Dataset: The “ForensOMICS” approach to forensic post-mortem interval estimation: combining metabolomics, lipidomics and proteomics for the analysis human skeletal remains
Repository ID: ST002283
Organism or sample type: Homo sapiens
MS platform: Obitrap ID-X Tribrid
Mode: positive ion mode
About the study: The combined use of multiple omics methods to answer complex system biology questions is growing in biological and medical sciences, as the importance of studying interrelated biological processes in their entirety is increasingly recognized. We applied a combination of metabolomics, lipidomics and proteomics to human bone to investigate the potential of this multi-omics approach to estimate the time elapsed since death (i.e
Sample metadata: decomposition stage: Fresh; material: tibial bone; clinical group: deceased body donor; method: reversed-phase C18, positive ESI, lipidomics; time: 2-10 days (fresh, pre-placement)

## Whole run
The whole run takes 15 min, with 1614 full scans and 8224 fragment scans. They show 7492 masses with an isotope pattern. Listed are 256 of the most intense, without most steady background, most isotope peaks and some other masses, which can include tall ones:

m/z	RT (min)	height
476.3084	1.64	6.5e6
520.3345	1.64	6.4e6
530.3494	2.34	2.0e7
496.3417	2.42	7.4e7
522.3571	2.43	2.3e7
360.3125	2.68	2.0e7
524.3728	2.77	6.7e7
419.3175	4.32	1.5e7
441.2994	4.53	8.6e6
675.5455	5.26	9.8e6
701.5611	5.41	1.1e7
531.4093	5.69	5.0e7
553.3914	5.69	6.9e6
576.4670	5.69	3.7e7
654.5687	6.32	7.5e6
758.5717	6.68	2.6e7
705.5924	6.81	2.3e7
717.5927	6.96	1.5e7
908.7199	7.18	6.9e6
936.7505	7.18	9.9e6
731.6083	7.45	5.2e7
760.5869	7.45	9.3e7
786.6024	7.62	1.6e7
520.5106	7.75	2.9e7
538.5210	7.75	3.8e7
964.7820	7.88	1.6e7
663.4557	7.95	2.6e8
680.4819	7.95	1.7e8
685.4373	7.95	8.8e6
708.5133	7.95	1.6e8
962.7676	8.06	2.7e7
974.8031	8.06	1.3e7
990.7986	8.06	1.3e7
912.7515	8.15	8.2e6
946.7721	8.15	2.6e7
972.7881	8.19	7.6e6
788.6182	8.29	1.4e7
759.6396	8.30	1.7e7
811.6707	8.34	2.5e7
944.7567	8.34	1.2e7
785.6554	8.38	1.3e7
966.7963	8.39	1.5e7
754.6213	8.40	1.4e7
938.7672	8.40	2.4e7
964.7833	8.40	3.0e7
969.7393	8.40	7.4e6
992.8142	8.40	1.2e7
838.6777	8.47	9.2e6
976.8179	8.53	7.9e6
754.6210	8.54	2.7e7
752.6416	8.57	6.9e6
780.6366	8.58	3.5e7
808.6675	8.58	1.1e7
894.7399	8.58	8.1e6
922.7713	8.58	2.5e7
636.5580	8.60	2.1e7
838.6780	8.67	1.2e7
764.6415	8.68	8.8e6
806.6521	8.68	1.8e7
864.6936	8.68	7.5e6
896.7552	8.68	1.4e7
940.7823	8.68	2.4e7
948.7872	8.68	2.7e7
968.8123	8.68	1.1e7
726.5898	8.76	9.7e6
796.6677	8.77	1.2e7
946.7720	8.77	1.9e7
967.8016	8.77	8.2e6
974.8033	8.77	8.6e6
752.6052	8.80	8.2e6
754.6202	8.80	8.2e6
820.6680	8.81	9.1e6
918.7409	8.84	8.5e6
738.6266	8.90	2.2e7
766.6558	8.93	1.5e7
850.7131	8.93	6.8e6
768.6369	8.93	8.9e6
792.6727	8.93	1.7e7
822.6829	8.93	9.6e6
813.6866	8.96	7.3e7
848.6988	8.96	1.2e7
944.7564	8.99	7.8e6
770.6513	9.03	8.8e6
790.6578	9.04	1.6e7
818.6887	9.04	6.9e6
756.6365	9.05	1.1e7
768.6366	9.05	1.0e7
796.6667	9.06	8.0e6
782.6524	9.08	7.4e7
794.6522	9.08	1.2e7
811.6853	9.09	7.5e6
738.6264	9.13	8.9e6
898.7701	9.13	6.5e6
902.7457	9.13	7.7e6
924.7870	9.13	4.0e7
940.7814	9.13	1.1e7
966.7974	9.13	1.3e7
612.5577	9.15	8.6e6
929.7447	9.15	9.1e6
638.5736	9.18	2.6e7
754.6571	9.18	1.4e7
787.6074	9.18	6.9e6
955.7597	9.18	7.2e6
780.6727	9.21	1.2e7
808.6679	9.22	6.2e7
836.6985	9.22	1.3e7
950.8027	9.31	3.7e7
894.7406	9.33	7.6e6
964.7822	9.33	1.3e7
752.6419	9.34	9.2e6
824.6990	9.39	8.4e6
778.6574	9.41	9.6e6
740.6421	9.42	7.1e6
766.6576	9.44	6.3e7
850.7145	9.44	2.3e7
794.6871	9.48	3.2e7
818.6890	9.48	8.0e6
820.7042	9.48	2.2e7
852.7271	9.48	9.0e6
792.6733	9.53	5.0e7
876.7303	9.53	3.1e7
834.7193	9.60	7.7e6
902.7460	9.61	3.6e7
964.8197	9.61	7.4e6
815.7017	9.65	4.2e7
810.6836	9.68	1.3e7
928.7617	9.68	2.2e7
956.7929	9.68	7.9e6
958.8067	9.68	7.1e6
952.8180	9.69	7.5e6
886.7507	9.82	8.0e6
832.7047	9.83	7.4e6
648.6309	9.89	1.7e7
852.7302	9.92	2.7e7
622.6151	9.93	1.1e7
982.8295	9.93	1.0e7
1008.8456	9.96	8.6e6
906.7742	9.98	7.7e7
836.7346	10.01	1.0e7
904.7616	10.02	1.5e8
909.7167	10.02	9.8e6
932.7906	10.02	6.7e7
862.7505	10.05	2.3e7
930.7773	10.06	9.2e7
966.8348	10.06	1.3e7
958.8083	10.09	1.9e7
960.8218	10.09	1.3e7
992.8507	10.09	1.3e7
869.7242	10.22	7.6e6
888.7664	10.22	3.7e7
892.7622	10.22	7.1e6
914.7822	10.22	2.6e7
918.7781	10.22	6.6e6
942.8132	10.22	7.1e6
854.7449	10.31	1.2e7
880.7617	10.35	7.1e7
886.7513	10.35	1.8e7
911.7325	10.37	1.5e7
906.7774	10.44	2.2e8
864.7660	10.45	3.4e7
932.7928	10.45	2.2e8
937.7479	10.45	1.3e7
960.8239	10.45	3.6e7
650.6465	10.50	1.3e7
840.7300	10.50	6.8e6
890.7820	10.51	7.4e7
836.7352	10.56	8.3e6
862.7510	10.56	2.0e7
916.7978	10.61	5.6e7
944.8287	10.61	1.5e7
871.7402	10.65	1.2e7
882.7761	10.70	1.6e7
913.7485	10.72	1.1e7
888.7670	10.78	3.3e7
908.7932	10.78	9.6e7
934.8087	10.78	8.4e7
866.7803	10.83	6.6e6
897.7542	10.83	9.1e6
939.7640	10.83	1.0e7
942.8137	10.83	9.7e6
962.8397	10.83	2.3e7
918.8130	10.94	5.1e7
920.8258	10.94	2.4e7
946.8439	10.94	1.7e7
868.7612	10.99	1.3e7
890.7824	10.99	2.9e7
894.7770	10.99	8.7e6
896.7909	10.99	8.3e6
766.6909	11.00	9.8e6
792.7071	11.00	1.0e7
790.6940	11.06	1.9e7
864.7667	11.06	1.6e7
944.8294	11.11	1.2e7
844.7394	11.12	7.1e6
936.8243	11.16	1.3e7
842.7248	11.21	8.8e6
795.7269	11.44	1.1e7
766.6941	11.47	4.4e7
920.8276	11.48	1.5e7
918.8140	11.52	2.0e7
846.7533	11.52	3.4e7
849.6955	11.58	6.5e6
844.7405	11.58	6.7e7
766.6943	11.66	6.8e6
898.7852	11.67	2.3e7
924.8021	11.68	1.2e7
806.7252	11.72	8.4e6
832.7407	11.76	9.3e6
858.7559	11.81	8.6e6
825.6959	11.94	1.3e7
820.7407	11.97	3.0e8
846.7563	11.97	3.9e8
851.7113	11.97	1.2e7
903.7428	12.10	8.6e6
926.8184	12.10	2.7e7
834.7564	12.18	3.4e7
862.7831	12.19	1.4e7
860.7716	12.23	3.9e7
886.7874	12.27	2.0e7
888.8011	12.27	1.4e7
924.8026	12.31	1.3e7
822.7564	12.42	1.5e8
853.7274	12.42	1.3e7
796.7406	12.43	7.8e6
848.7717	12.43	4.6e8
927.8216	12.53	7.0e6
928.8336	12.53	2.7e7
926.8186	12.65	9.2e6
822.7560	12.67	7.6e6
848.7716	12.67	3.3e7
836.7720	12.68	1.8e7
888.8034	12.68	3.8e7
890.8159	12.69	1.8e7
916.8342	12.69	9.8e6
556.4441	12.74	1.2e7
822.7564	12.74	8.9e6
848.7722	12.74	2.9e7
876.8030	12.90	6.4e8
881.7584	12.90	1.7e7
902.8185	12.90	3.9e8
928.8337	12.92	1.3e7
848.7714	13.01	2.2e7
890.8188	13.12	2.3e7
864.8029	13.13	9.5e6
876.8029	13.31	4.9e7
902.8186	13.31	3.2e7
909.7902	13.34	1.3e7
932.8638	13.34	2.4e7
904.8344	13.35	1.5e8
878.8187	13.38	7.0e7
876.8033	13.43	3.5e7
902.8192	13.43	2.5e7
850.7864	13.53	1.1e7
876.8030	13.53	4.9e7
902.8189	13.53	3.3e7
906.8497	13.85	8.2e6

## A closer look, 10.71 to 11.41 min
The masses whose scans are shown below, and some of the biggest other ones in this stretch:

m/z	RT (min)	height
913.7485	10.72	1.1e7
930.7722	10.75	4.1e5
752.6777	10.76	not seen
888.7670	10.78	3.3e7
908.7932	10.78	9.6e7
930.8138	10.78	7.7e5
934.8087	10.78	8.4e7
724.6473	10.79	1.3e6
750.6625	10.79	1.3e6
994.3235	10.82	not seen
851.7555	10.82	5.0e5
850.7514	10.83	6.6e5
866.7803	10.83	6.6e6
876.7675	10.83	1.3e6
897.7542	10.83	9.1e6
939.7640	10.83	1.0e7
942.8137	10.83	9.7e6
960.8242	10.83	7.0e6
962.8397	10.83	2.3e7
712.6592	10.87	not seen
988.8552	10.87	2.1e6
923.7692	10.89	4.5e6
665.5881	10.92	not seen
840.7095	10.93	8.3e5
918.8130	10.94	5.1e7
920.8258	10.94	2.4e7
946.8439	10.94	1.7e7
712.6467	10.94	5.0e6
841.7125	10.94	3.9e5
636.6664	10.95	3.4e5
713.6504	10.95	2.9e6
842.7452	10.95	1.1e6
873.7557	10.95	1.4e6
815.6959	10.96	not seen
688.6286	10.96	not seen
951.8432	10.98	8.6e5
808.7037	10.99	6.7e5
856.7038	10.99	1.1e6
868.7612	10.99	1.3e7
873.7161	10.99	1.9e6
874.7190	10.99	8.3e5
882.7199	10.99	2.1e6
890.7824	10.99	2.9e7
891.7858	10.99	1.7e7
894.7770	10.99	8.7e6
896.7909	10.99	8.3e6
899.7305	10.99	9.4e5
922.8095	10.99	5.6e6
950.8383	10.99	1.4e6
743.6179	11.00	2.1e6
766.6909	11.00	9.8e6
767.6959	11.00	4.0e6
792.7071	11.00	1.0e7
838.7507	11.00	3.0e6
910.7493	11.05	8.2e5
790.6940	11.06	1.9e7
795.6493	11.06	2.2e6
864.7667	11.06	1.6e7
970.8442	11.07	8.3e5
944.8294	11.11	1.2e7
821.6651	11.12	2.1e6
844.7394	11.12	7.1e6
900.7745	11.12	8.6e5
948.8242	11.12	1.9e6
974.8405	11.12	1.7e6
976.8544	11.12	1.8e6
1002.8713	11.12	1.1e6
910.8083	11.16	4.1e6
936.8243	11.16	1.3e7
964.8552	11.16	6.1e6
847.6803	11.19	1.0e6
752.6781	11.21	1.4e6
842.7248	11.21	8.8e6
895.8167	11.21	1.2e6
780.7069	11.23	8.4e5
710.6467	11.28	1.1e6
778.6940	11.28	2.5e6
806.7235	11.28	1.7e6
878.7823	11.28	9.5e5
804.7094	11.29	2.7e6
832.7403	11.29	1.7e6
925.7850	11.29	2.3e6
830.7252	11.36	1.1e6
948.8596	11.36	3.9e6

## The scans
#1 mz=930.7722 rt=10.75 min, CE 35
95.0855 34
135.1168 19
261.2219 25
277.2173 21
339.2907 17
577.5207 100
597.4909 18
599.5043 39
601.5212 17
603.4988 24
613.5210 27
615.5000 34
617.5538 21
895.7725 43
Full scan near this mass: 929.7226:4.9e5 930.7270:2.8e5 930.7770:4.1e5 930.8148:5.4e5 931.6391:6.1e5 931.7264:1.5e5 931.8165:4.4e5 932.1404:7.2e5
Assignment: Tentative composition C55H105NNaO8+. This ion alone may not settle the call. The spectrum may be mixed.
Assigned peaks: 601.5212: C39H69O4+; 577.5207: C37H69O4+; 339.2907: C21H39O3+; 277.2173: C18H29O2+; 261.2219: C18H29O+; 135.1168: C10H15+; 95.0855: C7H11+

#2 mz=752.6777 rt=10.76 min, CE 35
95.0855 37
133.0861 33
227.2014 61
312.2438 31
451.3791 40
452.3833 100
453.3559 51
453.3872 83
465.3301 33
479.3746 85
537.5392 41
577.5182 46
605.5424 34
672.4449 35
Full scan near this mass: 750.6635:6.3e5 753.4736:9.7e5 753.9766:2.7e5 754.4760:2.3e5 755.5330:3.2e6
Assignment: Composition C46H90NO6+; not identified further.

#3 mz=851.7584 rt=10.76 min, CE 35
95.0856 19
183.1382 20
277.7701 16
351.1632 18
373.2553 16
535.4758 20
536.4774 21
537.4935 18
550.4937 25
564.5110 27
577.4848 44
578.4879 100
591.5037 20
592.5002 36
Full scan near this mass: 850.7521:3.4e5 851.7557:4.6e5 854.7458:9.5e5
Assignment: Tentative composition C52H100NO7+. The selected precursor is its M+1 isotope peak.

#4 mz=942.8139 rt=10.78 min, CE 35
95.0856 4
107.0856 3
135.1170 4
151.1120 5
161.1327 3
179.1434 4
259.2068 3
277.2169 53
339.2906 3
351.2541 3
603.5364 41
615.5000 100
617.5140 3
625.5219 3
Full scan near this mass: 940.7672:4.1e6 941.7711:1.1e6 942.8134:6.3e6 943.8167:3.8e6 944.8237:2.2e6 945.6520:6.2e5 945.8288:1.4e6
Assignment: Tentative composition C59H108NO7+.
Assigned peaks: 615.5000: C39H67O5+; 603.5364: C39H71O4+; 277.2169: C18H29O2+; 179.1434: C12H19O+; 151.1120: C10H15O+; 135.1170: C10H15+

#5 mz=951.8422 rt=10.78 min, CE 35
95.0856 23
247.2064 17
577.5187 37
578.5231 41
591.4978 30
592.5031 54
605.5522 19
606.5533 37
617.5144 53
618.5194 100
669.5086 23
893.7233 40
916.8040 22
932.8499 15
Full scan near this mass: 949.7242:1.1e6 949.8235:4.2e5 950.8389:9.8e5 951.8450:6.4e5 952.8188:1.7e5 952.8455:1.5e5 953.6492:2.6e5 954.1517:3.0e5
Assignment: Mass differences fit H2O + NH3 to 916.8040. Low-mass fragments fit 95.0856 C7H11+.

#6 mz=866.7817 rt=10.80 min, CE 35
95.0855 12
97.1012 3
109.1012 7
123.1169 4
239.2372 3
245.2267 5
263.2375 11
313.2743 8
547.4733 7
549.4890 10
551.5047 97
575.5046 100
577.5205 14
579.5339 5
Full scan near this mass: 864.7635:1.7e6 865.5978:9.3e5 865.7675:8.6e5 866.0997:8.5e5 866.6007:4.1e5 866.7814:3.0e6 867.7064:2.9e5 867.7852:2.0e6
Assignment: Composition C53H104NO7+; not identified further.
Assigned peaks: 579.5339: C37H71O4+; 577.5205: C37H69O4+; 551.5047: C35H67O4+; 549.4890: C35H65O4+; 313.2743: C19H37O3+; 263.2375: C18H31O+; 245.2267: C18H29+; 123.1169: C9H15+; 109.1012: C8H13+; 95.0855: C7H11+

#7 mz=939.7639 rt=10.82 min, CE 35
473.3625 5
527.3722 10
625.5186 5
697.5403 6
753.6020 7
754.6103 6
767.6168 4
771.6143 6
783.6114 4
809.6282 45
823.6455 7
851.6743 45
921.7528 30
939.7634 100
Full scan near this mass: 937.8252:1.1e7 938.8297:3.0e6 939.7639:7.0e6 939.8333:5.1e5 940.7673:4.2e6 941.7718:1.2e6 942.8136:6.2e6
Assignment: Likely formula C57H104O8 ([M+Na]+, ion C57H104NaO8+). A better scan would help confirm this.
Assigned peaks: 939.7634: precursor; 921.7528: C57H102NaO7+; 851.6743: C52H92NaO7+; 823.6455: C50H88NaO7+; 809.6282: C49H86NaO7+; 783.6114: C47H84NaO7+; 767.6168: C47H84NaO6+; 754.6103: C46H83NaO6+•; 753.6020: C46H82NaO6+; 697.5403: C42H74NaO6+; 527.3722: C31H52NaO5+

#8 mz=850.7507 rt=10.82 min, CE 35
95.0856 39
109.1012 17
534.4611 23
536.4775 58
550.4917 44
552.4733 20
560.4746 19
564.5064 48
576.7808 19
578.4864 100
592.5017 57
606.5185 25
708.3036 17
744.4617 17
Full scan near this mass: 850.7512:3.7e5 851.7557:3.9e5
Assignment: Tentative composition C52H100NO7+. A better scan would help confirm this.

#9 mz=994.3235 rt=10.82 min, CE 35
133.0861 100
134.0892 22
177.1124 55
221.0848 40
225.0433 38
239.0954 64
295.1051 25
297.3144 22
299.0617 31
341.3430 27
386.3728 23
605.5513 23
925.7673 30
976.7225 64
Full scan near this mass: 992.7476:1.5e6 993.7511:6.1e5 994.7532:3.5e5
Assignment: Unknown.

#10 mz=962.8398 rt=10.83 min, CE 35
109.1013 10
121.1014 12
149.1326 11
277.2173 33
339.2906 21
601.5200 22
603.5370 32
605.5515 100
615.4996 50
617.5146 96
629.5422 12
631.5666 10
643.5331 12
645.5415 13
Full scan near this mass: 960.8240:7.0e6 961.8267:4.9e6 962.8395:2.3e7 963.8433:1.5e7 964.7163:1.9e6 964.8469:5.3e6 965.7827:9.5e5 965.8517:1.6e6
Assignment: Tentative composition C59H112NO8+.
Assigned peaks: 631.5666: C41H75O4+; 617.5146: C39H69O5+; 605.5515: C39H73O4+; 603.5370: C39H71O4+; 601.5200: C39H69O4+; 339.2906: C21H39O3+; 277.2173: C18H29O2+; 149.1326: C11H17+; 121.1014: C9H13+; 109.1013: C8H13+

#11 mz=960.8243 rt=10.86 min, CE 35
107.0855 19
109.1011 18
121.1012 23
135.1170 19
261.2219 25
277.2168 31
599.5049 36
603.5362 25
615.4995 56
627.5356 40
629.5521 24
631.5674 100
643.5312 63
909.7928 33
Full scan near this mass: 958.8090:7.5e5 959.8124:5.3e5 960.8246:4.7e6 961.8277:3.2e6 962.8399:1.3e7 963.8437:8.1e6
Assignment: Tentative composition C59H110NO8+.
Assigned peaks: 643.5312: C41H71O5+; 631.5674: C41H75O4+; 629.5521: C41H73O4+; 627.5356: C41H71O4+; 615.4995: C39H67O5+; 603.5362: C39H71O4+; 599.5049: C39H67O4+; 277.2168: C18H29O2+; 261.2219: C18H29O+; 135.1170: C10H15+; 121.1012: C9H13+; 109.1011: C8H13+; 107.0855: C8H11+

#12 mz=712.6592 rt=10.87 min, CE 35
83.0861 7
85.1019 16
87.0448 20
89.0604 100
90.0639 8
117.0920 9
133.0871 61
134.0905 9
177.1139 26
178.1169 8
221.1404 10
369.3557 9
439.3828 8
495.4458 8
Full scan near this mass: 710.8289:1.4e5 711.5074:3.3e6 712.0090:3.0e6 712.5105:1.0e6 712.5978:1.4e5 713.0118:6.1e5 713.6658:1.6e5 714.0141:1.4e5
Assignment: Low-mass fragments fit 89.0604 C4H9O2+, 87.0448 C4H7O2+, 85.1019 C6H13+, 83.0861 C6H11+. Commonly read as 89.0604 (polyethylene glycol unit), though other structures fit.

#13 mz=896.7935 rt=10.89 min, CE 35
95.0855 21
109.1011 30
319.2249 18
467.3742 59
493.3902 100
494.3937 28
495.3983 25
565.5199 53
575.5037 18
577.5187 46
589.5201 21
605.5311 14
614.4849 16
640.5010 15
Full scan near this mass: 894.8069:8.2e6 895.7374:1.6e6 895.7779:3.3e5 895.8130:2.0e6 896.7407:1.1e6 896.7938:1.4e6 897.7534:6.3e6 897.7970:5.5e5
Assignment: Low-mass fragments fit 109.1011 C8H13+, 95.0855 C7H11+.

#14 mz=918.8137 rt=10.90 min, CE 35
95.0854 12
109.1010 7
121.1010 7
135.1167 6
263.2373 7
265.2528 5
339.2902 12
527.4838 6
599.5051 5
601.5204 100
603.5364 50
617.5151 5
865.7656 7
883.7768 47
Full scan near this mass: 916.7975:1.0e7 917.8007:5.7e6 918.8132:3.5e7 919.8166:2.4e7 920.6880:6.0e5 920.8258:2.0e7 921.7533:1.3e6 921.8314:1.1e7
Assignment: Likely formula C57H104O7 ([M+NH4]+, ion C57H108NO7+).
Assigned peaks: 883.7768: C57H103O6+; 865.7656: C57H101O5+; 617.5151: C39H69O5+; 603.5364: C39H71O4+; 601.5204: C39H69O4+; 527.4838: C36H63O2+; 339.2902: C21H39O3+; 265.2528: C18H33O+; 263.2373: C18H31O+; 135.1167: C10H15+; 121.1010: C9H13+; 109.1010: C8H13+; 95.0854: C7H11+

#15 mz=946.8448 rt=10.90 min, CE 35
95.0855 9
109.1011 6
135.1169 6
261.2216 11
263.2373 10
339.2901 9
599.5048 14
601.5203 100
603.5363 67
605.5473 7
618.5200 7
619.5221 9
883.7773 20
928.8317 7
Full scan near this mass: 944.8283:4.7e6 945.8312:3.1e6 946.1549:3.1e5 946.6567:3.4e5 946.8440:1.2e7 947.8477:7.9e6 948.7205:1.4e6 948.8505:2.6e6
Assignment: Likely formula C59H108O7 ([M+NH4]+, ion C59H112NO7+).
Assigned peaks: 928.8317: C59H110NO6+; 883.7773: C57H103O6+; 603.5363: C39H71O4+; 601.5203: C39H69O4+; 339.2901: C21H39O3+; 263.2373: C18H31O+; 261.2216: C18H29O+; 135.1169: C10H15+; 109.1011: C8H13+; 95.0855: C7H11+

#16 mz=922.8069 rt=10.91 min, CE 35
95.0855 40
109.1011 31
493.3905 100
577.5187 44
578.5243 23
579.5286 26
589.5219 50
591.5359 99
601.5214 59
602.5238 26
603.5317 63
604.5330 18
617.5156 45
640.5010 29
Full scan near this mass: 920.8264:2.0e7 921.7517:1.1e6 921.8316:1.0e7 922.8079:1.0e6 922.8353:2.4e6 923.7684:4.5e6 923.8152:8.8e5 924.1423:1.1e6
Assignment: Low-mass fragments fit 109.1011 C8H13+, 95.0855 C7H11+. The spectrum may be mixed.

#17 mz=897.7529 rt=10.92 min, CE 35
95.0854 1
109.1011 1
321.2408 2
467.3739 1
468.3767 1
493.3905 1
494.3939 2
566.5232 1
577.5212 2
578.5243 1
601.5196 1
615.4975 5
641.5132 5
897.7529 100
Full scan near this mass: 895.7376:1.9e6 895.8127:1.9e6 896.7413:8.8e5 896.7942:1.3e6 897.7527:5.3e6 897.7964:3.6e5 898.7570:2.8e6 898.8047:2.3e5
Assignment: Tentative composition C55H102NaO7+.
Assigned peaks: 897.7529: precursor; 641.5132: C39H70NaO5+; 577.5212: C37H69O4+; 493.3905: C30H53O5+; 468.3767: C35H48+•; 467.3739: C28H51O5+; 321.2408: C18H34NaO3+; 109.1011: C8H13+; 95.0854: C7H11+

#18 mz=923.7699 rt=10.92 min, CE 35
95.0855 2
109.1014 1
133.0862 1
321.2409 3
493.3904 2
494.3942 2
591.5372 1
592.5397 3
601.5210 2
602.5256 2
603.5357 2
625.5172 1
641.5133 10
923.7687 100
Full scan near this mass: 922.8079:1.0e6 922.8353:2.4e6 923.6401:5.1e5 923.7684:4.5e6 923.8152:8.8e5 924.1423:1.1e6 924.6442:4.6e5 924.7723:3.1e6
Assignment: Tentative composition C57H104NaO7+.
Assigned peaks: 923.7687: precursor; 603.5357: C39H71O4+; 601.5210: C39H69O4+; 591.5372: C38H71O4+; 493.3904: C30H53O5+; 321.2409: C18H34NaO3+; 109.1014: C8H13+; 95.0855: C7H11+

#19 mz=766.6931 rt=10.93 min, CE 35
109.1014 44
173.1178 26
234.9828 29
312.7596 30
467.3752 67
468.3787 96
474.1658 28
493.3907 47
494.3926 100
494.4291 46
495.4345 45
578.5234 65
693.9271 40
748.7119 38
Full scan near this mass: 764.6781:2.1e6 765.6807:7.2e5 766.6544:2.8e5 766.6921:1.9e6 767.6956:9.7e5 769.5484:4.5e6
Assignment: Tentative composition C47H92NO6+. A better scan would help confirm this.

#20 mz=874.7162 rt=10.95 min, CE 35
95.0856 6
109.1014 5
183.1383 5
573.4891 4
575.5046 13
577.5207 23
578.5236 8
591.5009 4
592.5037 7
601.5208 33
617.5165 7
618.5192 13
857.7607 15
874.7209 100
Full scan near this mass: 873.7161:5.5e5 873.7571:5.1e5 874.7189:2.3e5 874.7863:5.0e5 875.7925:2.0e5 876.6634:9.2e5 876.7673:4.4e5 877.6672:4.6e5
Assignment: Low-mass fragments fit 109.1014 C8H13+, 95.0856 C7H11+. The spectrum may be mixed.

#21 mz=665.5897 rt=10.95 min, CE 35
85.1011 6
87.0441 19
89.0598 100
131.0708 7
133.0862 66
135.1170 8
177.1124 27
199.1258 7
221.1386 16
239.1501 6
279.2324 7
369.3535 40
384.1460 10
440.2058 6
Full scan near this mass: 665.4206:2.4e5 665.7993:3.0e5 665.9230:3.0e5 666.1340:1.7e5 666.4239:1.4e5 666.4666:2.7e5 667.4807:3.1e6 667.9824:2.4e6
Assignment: Likely formula C45H76O3 ([M+H]+, ion C45H77O3+).
Assigned peaks: 369.3535: C27H45+; 279.2324: C18H31O2+; 135.1170: C10H15+; 131.0708: C6H11O3+; 87.0441: C4H7O2+; 85.1011: C6H13+

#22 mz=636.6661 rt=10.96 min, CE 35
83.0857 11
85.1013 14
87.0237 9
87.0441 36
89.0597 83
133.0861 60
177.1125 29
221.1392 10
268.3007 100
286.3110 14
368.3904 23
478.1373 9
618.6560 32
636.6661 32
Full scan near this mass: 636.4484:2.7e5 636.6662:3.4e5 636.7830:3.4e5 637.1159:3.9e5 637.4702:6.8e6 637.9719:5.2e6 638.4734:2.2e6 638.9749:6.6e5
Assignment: Likely formula C42H85NO2 ([M+H]+, ion C42H86NO2+). The spectrum may be mixed.
Assigned peaks: 636.6661: precursor; 618.6560: C42H84NO+; 368.3904: C24H50NO+; 286.3110: C18H40NO+; 268.3007: C18H38N+; 87.0441: C4H7O2+; 85.1013: C6H13+; 83.0857: C6H11+

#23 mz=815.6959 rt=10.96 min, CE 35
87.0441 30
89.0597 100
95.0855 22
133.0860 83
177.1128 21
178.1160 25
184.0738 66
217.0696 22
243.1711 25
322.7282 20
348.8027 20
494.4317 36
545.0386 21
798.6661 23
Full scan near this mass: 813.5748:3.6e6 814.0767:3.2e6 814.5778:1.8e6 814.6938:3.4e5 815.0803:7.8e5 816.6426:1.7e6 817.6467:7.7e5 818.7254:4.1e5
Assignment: Mass differences fit NH3 to 798.6661. Low-mass fragments fit 95.0855 C7H11+, 89.0597 C4H9O2+, 87.0441 C4H7O2+. Commonly read as 89.0597 (polyethylene glycol unit), though other structures fit.

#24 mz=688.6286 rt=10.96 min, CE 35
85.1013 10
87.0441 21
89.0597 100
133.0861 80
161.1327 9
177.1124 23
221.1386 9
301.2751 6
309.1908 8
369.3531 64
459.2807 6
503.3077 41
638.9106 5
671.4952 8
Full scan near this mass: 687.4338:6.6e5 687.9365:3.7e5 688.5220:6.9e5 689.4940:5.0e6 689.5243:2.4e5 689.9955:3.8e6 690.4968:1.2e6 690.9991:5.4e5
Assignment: Low-mass fragments fit 161.1327 C12H17+, 89.0597 C4H9O2+, 87.0441 C4H7O2+, 85.1013 C6H13+. Commonly read as 89.0597 (polyethylene glycol unit), though other structures fit.

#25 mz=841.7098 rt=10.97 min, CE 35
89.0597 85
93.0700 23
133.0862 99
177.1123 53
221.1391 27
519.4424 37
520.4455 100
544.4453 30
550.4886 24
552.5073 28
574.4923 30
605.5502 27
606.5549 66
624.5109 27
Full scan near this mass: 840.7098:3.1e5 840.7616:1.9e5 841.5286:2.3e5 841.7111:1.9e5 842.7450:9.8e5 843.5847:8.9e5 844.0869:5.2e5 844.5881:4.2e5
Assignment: Tentative composition C53H94NO6+. The selected precursor is its M+1 isotope peak. The spectrum may be mixed.

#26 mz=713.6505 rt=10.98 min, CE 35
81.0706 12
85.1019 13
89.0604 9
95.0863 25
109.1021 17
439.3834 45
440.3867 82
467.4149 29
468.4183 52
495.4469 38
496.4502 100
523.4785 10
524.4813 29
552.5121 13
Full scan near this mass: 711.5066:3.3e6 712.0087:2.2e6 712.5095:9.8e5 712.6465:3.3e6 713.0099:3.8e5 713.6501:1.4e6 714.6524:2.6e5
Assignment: Tentative composition C43H86NO6+.

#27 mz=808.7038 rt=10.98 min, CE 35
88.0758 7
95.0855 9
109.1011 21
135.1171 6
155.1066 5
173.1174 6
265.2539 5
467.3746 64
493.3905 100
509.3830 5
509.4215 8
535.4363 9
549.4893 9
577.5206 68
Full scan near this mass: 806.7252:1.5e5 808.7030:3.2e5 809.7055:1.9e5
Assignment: Tentative composition C49H94NO7+.
Assigned peaks: 577.5206: C37H69O4+; 549.4893: C35H65O4+; 535.4363: C33H59O5+; 509.4215: C31H57O5+; 509.3830: C30H53O6+; 493.3905: C30H53O5+; 467.3746: C28H51O5+; 265.2539: C18H33O+; 173.1174: C9H17O3+; 155.1066: C9H15O2+; 135.1171: C10H15+; 109.1011: C8H13+; 95.0855: C7H11+

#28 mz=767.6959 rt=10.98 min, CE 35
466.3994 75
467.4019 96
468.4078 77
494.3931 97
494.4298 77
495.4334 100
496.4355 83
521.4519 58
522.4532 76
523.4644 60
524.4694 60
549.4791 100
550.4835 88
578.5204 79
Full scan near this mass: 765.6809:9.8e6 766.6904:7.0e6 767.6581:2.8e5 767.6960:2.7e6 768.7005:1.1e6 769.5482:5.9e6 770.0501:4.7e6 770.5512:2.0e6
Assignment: Tentative composition C47H92NO6+. The selected precursor is its M+1 isotope peak.

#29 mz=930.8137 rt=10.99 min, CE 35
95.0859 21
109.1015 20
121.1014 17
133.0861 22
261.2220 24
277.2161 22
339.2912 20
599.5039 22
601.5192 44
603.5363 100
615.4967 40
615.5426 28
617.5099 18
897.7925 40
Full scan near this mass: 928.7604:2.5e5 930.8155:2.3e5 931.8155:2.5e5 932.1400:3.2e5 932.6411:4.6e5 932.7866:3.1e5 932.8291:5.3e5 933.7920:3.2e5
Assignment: Tentative composition C58H108NO7+.
Assigned peaks: 615.4967: C39H67O5+; 603.5363: C39H71O4+; 601.5192: C39H69O4+; 599.5039: C39H67O4+; 339.2912: C24H37N+•; 277.2161: C18H29O2+; 261.2220: C18H29O+; 121.1014: C9H13+; 109.1015: C8H13+; 95.0859: C7H11+

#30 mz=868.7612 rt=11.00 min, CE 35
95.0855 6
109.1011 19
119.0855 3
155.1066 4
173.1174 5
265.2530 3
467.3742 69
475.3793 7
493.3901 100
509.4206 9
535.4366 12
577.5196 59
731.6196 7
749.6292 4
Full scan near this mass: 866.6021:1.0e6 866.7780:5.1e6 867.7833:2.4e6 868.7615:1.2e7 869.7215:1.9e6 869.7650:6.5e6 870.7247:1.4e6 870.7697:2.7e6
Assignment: Low-mass fragments fit 109.1011 C8H13+, 95.0855 C7H11+.

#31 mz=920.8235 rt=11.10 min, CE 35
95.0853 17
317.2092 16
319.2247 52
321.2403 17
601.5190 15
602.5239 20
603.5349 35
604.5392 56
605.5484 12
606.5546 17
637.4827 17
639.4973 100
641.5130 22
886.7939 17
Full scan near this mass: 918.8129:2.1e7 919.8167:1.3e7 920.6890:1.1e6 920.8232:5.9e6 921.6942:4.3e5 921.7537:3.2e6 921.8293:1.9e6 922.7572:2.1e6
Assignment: Tentative composition C57H108NO7+. The selected precursor is its M+2 isotope peak.

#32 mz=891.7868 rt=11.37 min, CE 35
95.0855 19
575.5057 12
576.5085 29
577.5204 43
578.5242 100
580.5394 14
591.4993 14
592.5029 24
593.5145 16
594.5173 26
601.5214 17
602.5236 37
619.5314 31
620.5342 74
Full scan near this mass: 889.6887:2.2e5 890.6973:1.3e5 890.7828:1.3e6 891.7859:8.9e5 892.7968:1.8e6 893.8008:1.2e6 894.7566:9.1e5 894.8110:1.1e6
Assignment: Composition C55H104NO7+; not identified further. The selected precursor is its M+1 isotope peak.

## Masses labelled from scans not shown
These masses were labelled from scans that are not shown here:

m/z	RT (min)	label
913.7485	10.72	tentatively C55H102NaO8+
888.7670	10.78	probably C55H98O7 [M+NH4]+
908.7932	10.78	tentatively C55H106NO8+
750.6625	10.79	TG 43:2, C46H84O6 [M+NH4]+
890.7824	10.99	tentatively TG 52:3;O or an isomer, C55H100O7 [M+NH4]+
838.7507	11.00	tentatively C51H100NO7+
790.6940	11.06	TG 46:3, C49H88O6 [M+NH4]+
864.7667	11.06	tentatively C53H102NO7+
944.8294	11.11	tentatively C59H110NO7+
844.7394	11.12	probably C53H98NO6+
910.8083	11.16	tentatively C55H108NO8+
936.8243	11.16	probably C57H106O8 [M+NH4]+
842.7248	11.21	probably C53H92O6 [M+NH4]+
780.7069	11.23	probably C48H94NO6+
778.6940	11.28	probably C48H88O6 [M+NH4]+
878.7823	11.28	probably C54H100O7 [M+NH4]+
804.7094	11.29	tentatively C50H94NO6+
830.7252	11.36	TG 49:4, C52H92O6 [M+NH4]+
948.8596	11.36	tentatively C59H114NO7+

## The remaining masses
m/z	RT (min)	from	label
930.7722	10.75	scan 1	tentatively C55H105NNaO8+ (the spectrum may be mixed)
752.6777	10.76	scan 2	probably C46H90NO6+ (not in the survey scan, so doubtful)
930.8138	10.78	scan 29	tentatively C58H108NO7+
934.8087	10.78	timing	probably [M+NH4]+ of the molecule that gives 939.7640 (C57H104O8)
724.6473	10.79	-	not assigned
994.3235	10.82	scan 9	not assigned
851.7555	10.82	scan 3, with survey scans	probably an isotope peak of 850.7514
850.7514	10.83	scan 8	tentatively C52H100NO7+
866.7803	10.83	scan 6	C53H104NO7+
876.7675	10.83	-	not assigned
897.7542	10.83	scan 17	tentatively C55H102NaO7+
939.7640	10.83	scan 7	probably C57H104O8 [M+Na]+
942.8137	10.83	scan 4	tentatively C59H108NO7+
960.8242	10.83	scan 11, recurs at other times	tentatively C59H110NO8+ (perhaps background, or a peak's tail)
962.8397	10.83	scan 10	tentatively C59H112NO8+
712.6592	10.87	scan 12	not assigned
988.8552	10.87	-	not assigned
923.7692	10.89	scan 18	tentatively C57H104NaO7+
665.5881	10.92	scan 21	probably C45H76O3 [M+H]+ (not in the survey scan, so doubtful)
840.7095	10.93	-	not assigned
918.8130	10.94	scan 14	probably C57H104O7 [M+NH4]+
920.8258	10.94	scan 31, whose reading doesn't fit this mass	not assigned
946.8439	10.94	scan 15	probably C59H108O7 [M+NH4]+
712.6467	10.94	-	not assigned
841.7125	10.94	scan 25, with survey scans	probably an isotope peak of 840.7095
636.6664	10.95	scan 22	probably C42H85NO2 [M+H]+ (the spectrum may be mixed)
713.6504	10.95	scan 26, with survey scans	probably an isotope peak of 712.6467
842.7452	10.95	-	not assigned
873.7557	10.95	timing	probably [M+H]+ of the molecule that gives 890.7824 (tentatively TG 52:3;O or an isomer)
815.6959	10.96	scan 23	not assigned
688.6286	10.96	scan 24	not assigned
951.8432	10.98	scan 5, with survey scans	probably an isotope peak of 950.8383
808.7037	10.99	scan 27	tentatively C49H94NO7+
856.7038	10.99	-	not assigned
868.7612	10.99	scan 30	not assigned
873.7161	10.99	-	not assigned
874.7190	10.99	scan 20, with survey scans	probably an isotope peak of 873.7161
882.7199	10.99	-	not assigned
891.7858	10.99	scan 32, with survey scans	probably an isotope peak of 890.7824
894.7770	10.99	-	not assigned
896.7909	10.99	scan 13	not assigned
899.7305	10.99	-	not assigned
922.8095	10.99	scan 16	not assigned
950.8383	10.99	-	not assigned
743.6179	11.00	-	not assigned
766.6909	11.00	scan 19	tentatively C47H92NO6+
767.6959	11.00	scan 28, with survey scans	probably an isotope peak of 766.6909
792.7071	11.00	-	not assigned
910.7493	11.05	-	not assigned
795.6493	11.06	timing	probably [M+Na]+ of the molecule that gives 790.6940 (TG 46:3)
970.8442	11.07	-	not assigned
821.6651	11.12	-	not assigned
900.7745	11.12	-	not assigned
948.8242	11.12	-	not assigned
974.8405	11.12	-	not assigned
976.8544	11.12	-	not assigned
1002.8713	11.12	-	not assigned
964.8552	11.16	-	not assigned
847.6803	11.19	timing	probably [M+Na]+ of the molecule that gives 842.7248 (C53H92O6)
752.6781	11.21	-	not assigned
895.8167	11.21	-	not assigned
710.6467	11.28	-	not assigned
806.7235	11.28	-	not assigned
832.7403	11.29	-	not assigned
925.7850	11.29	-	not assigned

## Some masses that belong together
- At 10.83 min, 2 masses probably come from one molecule, C57H104O8: 939.7640 [M+Na]+ and 934.8087 [M+NH4]+.
- At 10.99 min, 2 masses probably come from one molecule, tentatively TG 52:3;O or an isomer (C55H100O7): 890.7824 [M+NH4]+ and 873.7557 [M+H]+.
- At 11.06 min, 2 masses probably come from one molecule, TG 46:3 (C49H88O6): 790.6940 [M+NH4]+ and 795.6493 [M+Na]+.
- At 11.21 min, 2 masses probably come from one molecule, C53H92O6: 842.7248 [M+NH4]+ and 847.6803 [M+Na]+.